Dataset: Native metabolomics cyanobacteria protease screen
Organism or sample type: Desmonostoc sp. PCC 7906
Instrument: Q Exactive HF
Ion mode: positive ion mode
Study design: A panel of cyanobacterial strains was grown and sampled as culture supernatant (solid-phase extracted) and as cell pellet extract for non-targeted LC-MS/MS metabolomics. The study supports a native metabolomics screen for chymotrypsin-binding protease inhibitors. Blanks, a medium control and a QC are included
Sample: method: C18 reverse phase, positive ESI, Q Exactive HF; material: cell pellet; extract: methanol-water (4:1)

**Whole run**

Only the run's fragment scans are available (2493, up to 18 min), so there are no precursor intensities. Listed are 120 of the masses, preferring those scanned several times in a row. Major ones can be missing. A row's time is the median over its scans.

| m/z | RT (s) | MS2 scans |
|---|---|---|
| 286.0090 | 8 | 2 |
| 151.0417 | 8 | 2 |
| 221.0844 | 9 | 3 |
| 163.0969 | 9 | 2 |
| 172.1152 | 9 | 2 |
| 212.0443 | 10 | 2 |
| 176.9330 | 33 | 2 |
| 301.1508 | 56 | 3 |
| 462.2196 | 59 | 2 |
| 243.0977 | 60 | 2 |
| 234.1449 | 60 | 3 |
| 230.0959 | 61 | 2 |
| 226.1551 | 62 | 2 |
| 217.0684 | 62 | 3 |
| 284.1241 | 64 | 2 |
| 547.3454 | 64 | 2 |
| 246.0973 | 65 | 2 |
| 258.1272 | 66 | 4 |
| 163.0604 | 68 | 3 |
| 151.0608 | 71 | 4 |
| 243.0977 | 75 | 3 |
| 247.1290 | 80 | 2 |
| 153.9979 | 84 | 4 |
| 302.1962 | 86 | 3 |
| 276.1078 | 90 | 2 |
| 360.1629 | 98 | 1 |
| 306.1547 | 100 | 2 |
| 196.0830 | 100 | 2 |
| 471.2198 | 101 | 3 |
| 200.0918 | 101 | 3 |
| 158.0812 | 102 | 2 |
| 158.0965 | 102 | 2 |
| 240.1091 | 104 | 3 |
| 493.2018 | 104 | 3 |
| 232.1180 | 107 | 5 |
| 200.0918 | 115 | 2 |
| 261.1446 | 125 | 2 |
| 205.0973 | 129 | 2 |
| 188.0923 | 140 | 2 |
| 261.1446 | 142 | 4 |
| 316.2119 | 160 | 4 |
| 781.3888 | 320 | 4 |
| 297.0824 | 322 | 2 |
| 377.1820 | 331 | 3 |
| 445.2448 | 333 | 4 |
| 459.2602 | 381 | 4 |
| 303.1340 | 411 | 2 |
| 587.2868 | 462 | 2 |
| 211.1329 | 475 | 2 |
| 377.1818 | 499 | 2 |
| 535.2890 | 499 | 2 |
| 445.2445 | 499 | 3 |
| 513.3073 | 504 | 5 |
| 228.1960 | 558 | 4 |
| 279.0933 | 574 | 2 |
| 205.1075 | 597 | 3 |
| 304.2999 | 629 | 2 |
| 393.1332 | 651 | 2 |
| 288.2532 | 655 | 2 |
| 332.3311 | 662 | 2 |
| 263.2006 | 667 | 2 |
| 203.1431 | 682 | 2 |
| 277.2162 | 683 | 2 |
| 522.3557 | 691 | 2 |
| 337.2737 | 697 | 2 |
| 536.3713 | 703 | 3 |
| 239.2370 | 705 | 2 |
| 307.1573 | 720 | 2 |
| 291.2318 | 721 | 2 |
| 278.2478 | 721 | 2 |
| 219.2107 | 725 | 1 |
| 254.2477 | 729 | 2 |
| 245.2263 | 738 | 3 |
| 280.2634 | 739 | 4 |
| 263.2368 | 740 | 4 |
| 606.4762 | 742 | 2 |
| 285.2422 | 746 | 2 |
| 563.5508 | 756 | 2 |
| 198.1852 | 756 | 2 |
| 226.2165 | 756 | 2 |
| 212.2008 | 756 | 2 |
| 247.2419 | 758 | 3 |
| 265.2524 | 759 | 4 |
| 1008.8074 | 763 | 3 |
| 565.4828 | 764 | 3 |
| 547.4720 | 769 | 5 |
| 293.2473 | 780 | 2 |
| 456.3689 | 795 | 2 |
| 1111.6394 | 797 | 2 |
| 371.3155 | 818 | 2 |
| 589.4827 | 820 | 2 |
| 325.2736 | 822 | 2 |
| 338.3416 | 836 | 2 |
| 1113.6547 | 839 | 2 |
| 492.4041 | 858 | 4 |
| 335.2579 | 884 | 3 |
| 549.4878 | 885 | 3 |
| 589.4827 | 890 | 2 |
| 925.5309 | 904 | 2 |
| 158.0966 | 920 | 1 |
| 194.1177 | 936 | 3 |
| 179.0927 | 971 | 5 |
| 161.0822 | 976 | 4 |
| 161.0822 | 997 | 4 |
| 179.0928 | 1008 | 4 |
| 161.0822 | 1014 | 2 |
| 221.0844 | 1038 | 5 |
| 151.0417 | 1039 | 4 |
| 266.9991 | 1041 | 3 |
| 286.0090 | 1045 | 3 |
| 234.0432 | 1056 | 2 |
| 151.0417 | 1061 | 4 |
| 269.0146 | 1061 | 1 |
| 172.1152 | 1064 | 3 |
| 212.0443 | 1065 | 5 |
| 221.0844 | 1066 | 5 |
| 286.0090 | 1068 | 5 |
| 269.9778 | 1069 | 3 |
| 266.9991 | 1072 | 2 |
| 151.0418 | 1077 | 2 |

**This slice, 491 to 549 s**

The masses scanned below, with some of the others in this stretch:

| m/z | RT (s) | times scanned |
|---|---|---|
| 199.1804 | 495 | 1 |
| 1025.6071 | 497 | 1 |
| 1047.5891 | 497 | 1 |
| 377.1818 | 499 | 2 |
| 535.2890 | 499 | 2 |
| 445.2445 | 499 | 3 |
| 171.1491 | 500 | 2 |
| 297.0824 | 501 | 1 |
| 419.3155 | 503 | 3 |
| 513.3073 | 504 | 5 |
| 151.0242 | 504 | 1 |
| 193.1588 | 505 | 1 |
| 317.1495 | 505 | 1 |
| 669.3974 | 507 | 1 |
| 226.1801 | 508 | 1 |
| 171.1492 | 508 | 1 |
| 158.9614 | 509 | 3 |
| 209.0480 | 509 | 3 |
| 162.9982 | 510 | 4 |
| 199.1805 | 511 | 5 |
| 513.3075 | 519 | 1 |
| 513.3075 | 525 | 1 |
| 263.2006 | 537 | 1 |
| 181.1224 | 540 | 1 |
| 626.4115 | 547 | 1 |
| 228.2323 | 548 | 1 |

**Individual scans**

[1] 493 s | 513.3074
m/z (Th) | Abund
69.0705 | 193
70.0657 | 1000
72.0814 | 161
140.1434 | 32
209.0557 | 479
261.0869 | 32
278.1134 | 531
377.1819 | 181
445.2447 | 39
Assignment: Fragments: 278.1134 C13H16N3O4+, 209.0557 C9H9N2O4+, 72.0814 C4H10N+, 70.0657 C4H8N+, 69.0705 C5H9+. [M+H]+ of C28H40N4O5, probably Muscoride A, C=CC(C)(C)NC(C(=O)N1CCCC1c1nc(-c2nc(C(=O)OCC=C(C)C)c(C)o2)c(C)o1)C(C)C. Class: Carboxylic acids and derivatives.
Candidates for C28H40N4O5 [M+H]+, with the chance of each:
Muscoride A, C=CC(C)(C)NC(C(=O)N1CCCC1c1nc(-c2nc(C(=O)OCC=C(C)C)c(C)o2)c(C)o1)C(C)C 74%
something else 26%

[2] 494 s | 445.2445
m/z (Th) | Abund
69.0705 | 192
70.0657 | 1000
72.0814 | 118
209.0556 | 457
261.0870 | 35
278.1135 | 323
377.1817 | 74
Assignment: Peaks explained: 278.1135 C13H16N3O4+, 209.0556 C9H9N2O4+, 72.0814 C4H10N+, 70.0657 C4H8N+, 69.0705 C5H9+. [M+H]+ of C23H32N4O5; a weak lead is deprenylmuscoride A, C=CC(C)(C)NC(C(=O)N1CCCC1c1nc(-c2nc(C(=O)O)c(C)o2)c(C)o1)C(C)C or something close to it. Class: Carboxylic acids and derivatives.
Candidates for C23H32N4O5 [M+H]+, with the chance of each:
deprenylmuscoride A, C=CC(C)(C)NC(C(=O)N1CCCC1c1nc(-c2nc(C(=O)O)c(C)o2)c(C)o1)C(C)C 34%
CC(C)=CCNC(C(=O)N1CCCC1c1nc(-c2nc(C(=O)O)c(C)o2)c(C)o1)C(C)C (in silico) 4%
something else 62%

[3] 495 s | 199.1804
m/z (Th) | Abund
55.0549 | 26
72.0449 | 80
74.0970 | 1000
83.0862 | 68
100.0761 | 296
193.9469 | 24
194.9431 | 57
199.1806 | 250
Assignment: Fragments: 100.0761 C5H10NO+, 74.0970 C4H12N+. Ion C11H23N2O+, likely [M+H]+ of C11H22N2O; structure open. Class: Organic carbonic acids and derivatives.
Candidates for C11H22N2O [M+H]+, with the chance of each:
3-cyclohexyl-1,1-diethylurea, CCN(CC)C(=O)NC1CCCCC1 20%
something else 80%

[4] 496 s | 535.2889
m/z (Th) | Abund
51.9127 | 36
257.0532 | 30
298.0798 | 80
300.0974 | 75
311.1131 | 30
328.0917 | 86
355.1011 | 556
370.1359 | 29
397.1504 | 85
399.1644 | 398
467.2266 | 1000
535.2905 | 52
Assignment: Assigned product ions: 467.2266 C23H32N4NaO5+, 399.1644 C18H24N4NaO5+, 328.0917 C14H15N3NaO5+. [M+Na]+ of C28H40N4O5, probably Muscoride A, C=CC(C)(C)NC(C(=O)N1CCCC1c1nc(-c2nc(C(=O)OCC=C(C)C)c(C)o2)c(C)o1)C(C)C. Class: Carboxylic acids and derivatives.
Candidates for C28H40N4O5 [M+Na]+, with the chance of each:
Muscoride A, C=CC(C)(C)NC(C(=O)N1CCCC1c1nc(-c2nc(C(=O)OCC=C(C)C)c(C)o2)c(C)o1)C(C)C 76%
something else 24%

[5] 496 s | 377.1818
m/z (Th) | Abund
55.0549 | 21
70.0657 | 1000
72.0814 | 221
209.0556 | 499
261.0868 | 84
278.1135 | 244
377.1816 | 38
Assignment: Low-mass fragments fit 72.0814 C4H10N+, 70.0657 C4H8N+. Often a marker: 70.0657 (proline immonium); isomers are possible. No confident formula. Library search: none.

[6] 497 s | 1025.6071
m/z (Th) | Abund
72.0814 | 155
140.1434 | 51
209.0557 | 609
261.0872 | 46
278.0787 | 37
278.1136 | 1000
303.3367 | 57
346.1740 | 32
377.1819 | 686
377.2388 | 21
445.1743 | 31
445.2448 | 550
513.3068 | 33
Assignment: [2M+H]+ of C28H40N4O5; best candidate, uncertain: Muscoride A, C=CC(C)(C)NC(C(=O)N1CCCC1c1nc(-c2nc(C(=O)OCC=C(C)C)c(C)o2)c(C)o1)C(C)C. Another ion of the same compound would help confirm this.

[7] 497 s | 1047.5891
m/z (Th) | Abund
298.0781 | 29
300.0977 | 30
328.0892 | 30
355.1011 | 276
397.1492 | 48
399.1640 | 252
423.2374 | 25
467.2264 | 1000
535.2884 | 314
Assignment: Comes out with scan 4, and the two masses fit one molecule, C28H40N4O5, as [M+Na]+ there and [2M+Na]+ here. [2M+Na]+ of C28H40N4O5, probably Muscoride A, C=CC(C)(C)NC(C(=O)N1CCCC1c1nc(-c2nc(C(=O)OCC=C(C)C)c(C)o2)c(C)o1)C(C)C. Another ion of the same compound would help confirm this.

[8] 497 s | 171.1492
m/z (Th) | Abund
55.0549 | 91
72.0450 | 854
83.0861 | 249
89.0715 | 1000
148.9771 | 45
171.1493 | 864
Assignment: Fragment formulas: 89.0715 C3H9N2O+, 72.0450 C3H6NO+. Ion C9H19N2O+, likely [M+H]+ of C9H18N2O; structure open.
Candidates for C9H18N2O [M+H]+, with the chance of each:
3-Cyclohexyl-1,1-dimethylurea, CN(C)C(=O)NC1CCCCC1 28%
something else 72%

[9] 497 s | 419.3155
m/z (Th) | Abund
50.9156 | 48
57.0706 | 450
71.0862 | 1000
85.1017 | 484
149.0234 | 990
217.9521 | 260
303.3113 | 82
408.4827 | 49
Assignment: Candidate ion formulas, none certain: C26H43O4+ 0.81. The first would be C26H42O4 as [M+H]+. Under C26H43O4+: assigned product ions: 149.0234 C8H5O3+, 85.1017 C6H13+, 71.0862 C5H11+, 57.0706 C4H9+. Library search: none.

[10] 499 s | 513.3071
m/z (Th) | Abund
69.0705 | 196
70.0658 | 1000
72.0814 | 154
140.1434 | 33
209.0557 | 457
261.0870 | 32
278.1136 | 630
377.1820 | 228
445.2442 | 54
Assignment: Peaks explained: 377.1820 C18H25N4O5+, 278.1136 C13H16N3O4+, 209.0557 C9H9N2O4+, 72.0814 C4H10N+, 70.0658 C4H8N+, 69.0705 C5H9+. [M+H]+ of C28H40N4O5, probably Muscoride A, C=CC(C)(C)NC(C(=O)N1CCCC1c1nc(-c2nc(C(=O)OCC=C(C)C)c(C)o2)c(C)o1)C(C)C. Class: Carboxylic acids and derivatives.
Candidates for C28H40N4O5 [M+H]+, with the chance of each:
Muscoride A, C=CC(C)(C)NC(C(=O)N1CCCC1c1nc(-c2nc(C(=O)OCC=C(C)C)c(C)o2)c(C)o1)C(C)C 74%
something else 26%

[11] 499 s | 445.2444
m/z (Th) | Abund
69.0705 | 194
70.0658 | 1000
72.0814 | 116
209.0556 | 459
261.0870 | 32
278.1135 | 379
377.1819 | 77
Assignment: [M+H]+ of C23H32N4O5; a weak lead is deprenylmuscoride A, C=CC(C)(C)NC(C(=O)N1CCCC1c1nc(-c2nc(C(=O)O)c(C)o2)c(C)o1)C(C)C or something close to it. Class: Carboxylic acids and derivatives.
Candidates for C23H32N4O5 [M+H]+, with the chance of each:
deprenylmuscoride A, C=CC(C)(C)NC(C(=O)N1CCCC1c1nc(-c2nc(C(=O)O)c(C)o2)c(C)o1)C(C)C 34%
CC(C)=CCNC(C(=O)N1CCCC1c1nc(-c2nc(C(=O)O)c(C)o2)c(C)o1)C(C)C (in silico) 4%
something else 62%

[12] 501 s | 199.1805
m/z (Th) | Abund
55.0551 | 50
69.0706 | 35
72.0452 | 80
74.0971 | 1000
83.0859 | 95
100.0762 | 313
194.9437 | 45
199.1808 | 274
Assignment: Fragments: 100.0762 C5H10NO+, 83.0859 C6H11+, 74.0971 C4H12N+. Ion C11H23N2O+, likely [M+H]+ of C11H22N2O; structure open. Class: Organic carbonic acids and derivatives.
Candidates for C11H22N2O [M+H]+, with the chance of each:
3-cyclohexyl-1,1-diethylurea, CCN(CC)C(=O)NC1CCCCC1 20%
something else 80%

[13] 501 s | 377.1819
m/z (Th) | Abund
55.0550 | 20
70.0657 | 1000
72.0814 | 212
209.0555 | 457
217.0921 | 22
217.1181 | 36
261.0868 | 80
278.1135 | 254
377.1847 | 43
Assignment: Low-mass fragments fit 72.0814 C4H10N+, 70.0657 C4H8N+. Often a marker: 70.0657 (proline immonium); isomers are possible. No confident formula. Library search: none.

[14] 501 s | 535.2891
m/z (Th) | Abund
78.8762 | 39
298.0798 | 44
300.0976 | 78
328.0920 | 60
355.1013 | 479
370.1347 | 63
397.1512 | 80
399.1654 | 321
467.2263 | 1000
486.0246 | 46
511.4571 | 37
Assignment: Assigned product ions: 399.1654 C18H24N4NaO5+, 355.1013 C15H16N4NaO5+, 328.0920 C14H15N3NaO5+, 298.0798 C13H13N3NaO4+. The ion is C28H40N4NaO5+.

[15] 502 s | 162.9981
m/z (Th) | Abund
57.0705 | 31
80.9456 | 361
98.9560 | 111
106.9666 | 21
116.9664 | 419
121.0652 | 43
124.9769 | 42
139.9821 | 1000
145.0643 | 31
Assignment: Reads as inorganic or metal-containing ion.

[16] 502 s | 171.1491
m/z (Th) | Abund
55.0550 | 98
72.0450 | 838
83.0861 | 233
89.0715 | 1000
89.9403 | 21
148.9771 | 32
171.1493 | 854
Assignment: Assigned product ions: 89.0715 C3H9N2O+, 72.0450 C3H6NO+. Ion C9H19N2O+, likely [M+H]+ of C9H18N2O; structure open.
Candidates for C9H18N2O [M+H]+, with the chance of each:
3-Cyclohexyl-1,1-dimethylurea, CN(C)C(=O)NC1CCCCC1 28%
something else 72%

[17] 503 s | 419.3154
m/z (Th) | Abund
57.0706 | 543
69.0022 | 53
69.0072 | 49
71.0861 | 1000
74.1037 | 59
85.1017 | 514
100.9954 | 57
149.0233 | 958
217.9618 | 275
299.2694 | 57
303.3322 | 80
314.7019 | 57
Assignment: Candidate ion formulas, none certain: C26H43O4+ 0.89. The first would be C26H42O4 as [M+H]+. Under C26H43O4+: peaks explained: 149.0233 C8H5O3+, 85.1017 C6H13+, 71.0861 C5H11+, 57.0706 C4H9+. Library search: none.

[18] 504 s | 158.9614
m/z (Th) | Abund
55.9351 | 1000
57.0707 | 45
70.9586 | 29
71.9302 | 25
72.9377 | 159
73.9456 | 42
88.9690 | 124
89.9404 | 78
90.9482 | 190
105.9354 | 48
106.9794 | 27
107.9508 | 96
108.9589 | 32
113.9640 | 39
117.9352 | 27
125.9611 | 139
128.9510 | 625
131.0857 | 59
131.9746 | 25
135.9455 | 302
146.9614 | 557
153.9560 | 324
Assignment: Reads as salt cluster ion.

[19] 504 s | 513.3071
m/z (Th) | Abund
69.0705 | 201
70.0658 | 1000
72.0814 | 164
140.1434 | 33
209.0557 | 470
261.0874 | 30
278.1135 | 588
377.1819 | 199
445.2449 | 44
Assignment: Assigned product ions: 278.1135 C13H16N3O4+, 209.0557 C9H9N2O4+, 70.0658 C4H8N+, 69.0705 C5H9+. [M+H]+ of C28H40N4O5, probably Muscoride A, C=CC(C)(C)NC(C(=O)N1CCCC1c1nc(-c2nc(C(=O)OCC=C(C)C)c(C)o2)c(C)o1)C(C)C. Class: Carboxylic acids and derivatives.
Candidates for C28H40N4O5 [M+H]+, with the chance of each:
Muscoride A, C=CC(C)(C)NC(C(=O)N1CCCC1c1nc(-c2nc(C(=O)OCC=C(C)C)c(C)o2)c(C)o1)C(C)C 74%
something else 26%

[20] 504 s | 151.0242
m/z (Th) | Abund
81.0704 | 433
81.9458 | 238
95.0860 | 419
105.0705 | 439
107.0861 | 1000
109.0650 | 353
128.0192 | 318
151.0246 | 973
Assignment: No confident formula. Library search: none.

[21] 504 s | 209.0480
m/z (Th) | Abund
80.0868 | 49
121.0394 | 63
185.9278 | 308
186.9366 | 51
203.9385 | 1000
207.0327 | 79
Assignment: Reads as inorganic or metal-containing ion.

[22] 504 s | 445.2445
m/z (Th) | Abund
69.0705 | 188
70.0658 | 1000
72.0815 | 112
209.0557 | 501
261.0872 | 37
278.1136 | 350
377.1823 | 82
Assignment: Fragment formulas: 377.1823 C18H25N4O5+, 278.1136 C13H16N3O4+, 209.0557 C9H9N2O4+, 72.0815 C4H10N+, 70.0658 C4H8N+, 69.0705 C5H9+. [M+H]+ of C23H32N4O5; a weak lead is deprenylmuscoride A, C=CC(C)(C)NC(C(=O)N1CCCC1c1nc(-c2nc(C(=O)O)c(C)o2)c(C)o1)C(C)C or something close to it. Class: Carboxylic acids and derivatives.
Candidates for C23H32N4O5 [M+H]+, with the chance of each:
deprenylmuscoride A, C=CC(C)(C)NC(C(=O)N1CCCC1c1nc(-c2nc(C(=O)O)c(C)o2)c(C)o1)C(C)C 34%
CC(C)=CCNC(C(=O)N1CCCC1c1nc(-c2nc(C(=O)O)c(C)o2)c(C)o1)C(C)C (in silico) 4%
something else 62%

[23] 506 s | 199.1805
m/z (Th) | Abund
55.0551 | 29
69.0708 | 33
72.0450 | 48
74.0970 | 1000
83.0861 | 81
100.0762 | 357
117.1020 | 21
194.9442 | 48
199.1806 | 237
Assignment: Fragments: 100.0762 C5H10NO+, 83.0861 C6H11+, 74.0970 C4H12N+, 72.0450 C3H6NO+. Ion C11H23N2O+, likely [M+H]+ of C11H22N2O; structure open.
Candidates for C11H22N2O [M+H]+, with the chance of each:
3-cyclohexyl-1,1-diethylurea, CCN(CC)C(=O)NC1CCCCC1 20%
something else 80%

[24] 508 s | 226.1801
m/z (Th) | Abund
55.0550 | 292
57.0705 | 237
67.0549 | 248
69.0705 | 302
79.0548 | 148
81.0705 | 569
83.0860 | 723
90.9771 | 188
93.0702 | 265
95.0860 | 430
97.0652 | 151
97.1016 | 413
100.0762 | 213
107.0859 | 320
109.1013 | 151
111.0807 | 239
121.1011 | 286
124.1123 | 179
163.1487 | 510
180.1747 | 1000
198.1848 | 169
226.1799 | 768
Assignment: Fragment formulas: 180.1747 C12H22N+, 83.0860 C6H11+, 81.0705 C6H9+. The ion is C13H24NO2+.
Candidates, with the chance of each:
13-amino-13-oxotridecanoic acid, NC(=O)CCCCCCCCCCCC(=O)O as [M+H-H2O]+ (in silico) 9%
azacyclotetradecane-2,14-dione, O=C1CCCCCCCCCCCC(=O)N1 as [M+H]+ 3%
12-(methylamino)-12-oxododecanoic acid, CNC(=O)CCCCCCCCCCC(=O)O as [M+H-H2O]+ 3%
something else 85%

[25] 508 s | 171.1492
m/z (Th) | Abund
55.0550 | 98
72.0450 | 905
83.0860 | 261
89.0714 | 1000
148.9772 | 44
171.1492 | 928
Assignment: Fragments: 89.0714 C3H9N2O+, 72.0450 C3H6NO+. Ion C9H19N2O+, likely [M+H]+ of C9H18N2O; structure open.
Candidates for C9H18N2O [M+H]+, with the chance of each:
3-Cyclohexyl-1,1-dimethylurea, CN(C)C(=O)NC1CCCCC1 28%
something else 72%

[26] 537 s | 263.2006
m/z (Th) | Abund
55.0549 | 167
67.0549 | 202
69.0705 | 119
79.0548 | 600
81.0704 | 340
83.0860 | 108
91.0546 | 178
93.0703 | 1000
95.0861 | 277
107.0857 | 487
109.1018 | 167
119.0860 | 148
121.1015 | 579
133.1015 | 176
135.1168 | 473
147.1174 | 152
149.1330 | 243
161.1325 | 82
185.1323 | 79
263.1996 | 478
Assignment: Tentatively the lipid FA 17:3;O (C17H28O3, [M+H-H2O]+).

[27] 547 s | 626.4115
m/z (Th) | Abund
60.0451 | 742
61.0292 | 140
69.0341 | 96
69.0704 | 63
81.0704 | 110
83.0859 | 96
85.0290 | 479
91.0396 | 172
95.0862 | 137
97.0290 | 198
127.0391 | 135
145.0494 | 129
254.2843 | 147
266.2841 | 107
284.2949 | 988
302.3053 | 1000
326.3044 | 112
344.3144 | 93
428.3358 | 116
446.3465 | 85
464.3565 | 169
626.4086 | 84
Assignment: Assigned ions: 284.2949 C18H38NO+, 85.0290 C4H5O2+. Best ion formula, uncertain: C30H60NO12+.

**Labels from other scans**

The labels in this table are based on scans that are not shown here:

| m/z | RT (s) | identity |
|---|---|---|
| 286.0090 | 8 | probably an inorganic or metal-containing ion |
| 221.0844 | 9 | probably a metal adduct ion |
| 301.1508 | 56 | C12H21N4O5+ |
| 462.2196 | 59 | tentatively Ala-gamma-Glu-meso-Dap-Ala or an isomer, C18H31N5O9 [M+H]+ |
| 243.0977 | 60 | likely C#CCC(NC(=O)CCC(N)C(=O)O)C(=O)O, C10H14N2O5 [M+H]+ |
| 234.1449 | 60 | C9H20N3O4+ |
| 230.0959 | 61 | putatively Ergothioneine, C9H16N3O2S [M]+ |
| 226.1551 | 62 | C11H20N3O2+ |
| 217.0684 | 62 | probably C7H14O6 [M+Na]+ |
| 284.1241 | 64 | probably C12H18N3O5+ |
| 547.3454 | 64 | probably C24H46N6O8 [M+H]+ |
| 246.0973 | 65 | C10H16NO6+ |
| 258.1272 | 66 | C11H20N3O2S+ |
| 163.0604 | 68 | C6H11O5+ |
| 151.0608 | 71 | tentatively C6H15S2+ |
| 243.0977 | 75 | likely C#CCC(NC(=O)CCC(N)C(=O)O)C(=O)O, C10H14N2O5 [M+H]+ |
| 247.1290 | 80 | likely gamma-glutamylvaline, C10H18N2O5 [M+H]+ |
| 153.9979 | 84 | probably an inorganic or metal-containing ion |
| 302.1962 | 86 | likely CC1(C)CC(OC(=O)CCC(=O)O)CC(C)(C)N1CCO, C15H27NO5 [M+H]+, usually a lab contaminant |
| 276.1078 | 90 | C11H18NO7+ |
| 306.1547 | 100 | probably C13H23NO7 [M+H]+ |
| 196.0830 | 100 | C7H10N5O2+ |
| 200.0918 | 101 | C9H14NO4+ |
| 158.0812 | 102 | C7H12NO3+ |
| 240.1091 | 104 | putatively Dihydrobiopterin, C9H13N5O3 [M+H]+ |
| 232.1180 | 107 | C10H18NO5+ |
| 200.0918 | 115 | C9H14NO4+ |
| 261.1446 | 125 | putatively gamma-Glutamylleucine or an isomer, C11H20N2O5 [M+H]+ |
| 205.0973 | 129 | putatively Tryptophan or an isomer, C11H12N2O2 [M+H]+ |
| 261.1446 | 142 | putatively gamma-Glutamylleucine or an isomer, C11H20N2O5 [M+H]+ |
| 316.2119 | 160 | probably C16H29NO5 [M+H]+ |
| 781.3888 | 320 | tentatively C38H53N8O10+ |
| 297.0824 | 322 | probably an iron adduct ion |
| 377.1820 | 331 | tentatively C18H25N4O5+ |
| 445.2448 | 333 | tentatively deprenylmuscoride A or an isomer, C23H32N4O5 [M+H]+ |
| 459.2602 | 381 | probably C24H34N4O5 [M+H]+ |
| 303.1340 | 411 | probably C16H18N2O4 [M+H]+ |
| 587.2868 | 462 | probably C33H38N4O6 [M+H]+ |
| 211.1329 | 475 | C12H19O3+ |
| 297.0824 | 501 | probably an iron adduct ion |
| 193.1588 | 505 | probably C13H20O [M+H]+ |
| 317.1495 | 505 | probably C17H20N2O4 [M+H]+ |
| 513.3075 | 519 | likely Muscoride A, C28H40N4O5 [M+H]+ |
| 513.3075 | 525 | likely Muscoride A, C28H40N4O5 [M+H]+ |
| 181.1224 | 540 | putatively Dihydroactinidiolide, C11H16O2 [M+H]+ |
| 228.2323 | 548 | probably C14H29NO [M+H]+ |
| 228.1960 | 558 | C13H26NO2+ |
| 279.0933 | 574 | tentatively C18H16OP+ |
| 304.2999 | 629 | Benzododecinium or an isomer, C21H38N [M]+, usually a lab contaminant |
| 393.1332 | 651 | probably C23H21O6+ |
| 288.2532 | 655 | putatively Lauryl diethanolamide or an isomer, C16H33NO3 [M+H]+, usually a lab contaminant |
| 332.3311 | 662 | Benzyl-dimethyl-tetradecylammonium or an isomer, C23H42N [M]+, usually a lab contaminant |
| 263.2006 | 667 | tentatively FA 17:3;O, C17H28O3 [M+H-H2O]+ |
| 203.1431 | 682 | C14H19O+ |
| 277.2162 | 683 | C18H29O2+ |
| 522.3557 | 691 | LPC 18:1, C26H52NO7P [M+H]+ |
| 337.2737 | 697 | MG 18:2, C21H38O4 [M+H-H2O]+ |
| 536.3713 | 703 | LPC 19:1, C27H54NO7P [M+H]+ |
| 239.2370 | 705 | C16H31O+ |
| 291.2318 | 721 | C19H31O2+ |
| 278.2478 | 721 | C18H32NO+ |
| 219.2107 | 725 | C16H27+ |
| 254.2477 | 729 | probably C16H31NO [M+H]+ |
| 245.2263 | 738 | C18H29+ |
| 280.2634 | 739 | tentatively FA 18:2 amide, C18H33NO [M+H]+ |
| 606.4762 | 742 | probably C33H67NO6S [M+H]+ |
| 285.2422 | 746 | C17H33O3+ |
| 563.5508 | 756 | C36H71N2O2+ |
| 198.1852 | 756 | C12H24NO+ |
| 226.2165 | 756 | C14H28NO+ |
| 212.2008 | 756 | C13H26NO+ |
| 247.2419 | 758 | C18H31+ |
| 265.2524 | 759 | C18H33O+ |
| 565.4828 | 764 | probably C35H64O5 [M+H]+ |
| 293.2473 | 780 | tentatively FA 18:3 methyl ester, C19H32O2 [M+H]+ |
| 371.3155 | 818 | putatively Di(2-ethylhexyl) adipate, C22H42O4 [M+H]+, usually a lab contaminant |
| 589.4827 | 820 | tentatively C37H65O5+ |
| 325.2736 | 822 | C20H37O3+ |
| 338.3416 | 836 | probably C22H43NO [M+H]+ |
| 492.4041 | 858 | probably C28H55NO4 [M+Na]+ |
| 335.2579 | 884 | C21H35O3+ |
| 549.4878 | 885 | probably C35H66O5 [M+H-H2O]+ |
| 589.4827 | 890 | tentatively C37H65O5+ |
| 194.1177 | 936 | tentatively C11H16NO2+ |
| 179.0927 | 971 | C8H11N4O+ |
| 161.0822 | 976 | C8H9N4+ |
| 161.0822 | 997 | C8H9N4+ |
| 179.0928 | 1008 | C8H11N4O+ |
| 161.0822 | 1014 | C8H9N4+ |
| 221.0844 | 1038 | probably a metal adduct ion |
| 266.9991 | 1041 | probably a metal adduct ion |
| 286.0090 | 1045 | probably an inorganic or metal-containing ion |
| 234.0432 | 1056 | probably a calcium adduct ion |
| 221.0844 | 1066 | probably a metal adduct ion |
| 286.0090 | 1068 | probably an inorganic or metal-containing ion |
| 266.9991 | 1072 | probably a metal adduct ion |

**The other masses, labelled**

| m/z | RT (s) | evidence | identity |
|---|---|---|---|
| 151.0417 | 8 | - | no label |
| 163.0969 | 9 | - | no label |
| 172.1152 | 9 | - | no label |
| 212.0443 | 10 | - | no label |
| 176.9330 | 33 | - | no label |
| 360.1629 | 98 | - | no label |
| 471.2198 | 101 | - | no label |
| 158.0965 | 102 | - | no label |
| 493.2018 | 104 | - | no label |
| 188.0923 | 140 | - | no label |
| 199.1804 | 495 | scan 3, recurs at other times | probably C11H22N2O [M+H]+ (perhaps background, or a peak's tail) |
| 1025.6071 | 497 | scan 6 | tentatively Muscoride A, C28H40N4O5 [2M+H]+ |
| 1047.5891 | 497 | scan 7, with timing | probably [2M+Na]+ of the molecule that gives 535.2890 (likely Muscoride A) |
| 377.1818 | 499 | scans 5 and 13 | no label |
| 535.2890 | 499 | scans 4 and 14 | likely Muscoride A, C28H40N4O5 [M+Na]+ |
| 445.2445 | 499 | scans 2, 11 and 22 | tentatively deprenylmuscoride A or an isomer, C23H32N4O5 [M+H]+ |
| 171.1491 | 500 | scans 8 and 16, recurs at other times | probably C9H18N2O [M+H]+ (perhaps background, or a peak's tail) |
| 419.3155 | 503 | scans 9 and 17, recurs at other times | no label (perhaps background, or a peak's tail) |
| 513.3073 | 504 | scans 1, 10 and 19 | likely Muscoride A, C28H40N4O5 [M+H]+ |
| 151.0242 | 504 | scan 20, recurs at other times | no label (perhaps background, or a peak's tail) |
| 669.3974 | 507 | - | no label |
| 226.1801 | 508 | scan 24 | C13H24NO2+ |
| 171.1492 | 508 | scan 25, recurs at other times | probably C9H18N2O [M+H]+ (perhaps background, or a peak's tail) |
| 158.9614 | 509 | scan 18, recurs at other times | probably a salt cluster ion (perhaps background, or a peak's tail) |
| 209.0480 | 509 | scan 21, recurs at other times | probably an inorganic or metal-containing ion (perhaps background, or a peak's tail) |
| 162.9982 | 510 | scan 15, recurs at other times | probably an inorganic or metal-containing ion (perhaps background, or a peak's tail) |
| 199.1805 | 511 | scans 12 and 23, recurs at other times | probably C11H22N2O [M+H]+ (perhaps background, or a peak's tail) |
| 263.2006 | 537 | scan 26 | tentatively FA 17:3;O, C17H28O3 [M+H-H2O]+ |
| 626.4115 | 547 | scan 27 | tentatively C30H60NO12+ |
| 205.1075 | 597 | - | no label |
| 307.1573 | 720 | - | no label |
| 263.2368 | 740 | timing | probably [M+H-NH3]+ of the molecule that gives 280.2634 (tentatively FA 18:2 amide) |
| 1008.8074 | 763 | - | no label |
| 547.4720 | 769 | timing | probably [M+H-H2O]+ of the molecule that gives 565.4828 (C35H64O5) |
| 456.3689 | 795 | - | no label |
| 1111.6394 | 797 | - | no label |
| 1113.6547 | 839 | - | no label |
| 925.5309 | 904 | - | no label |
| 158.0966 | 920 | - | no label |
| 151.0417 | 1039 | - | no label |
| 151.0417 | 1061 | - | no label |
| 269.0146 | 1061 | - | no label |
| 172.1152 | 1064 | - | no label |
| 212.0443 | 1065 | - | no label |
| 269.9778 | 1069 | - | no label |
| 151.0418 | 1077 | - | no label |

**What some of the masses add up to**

- At 499 s, 2 masses probably come from one molecule, likely Muscoride A (C28H40N4O5): 535.2890 [M+Na]+ and 1047.5891 [2M+Na]+.
- At 739 s, 2 masses probably come from one molecule, tentatively FA 18:2 amide (C18H33NO): 280.2634 [M+H]+ and 263.2368 [M+H-NH3]+.
- At 764 s, 2 masses probably come from one molecule, C35H64O5: 565.4828 [M+H]+ and 547.4720 [M+H-H2O]+.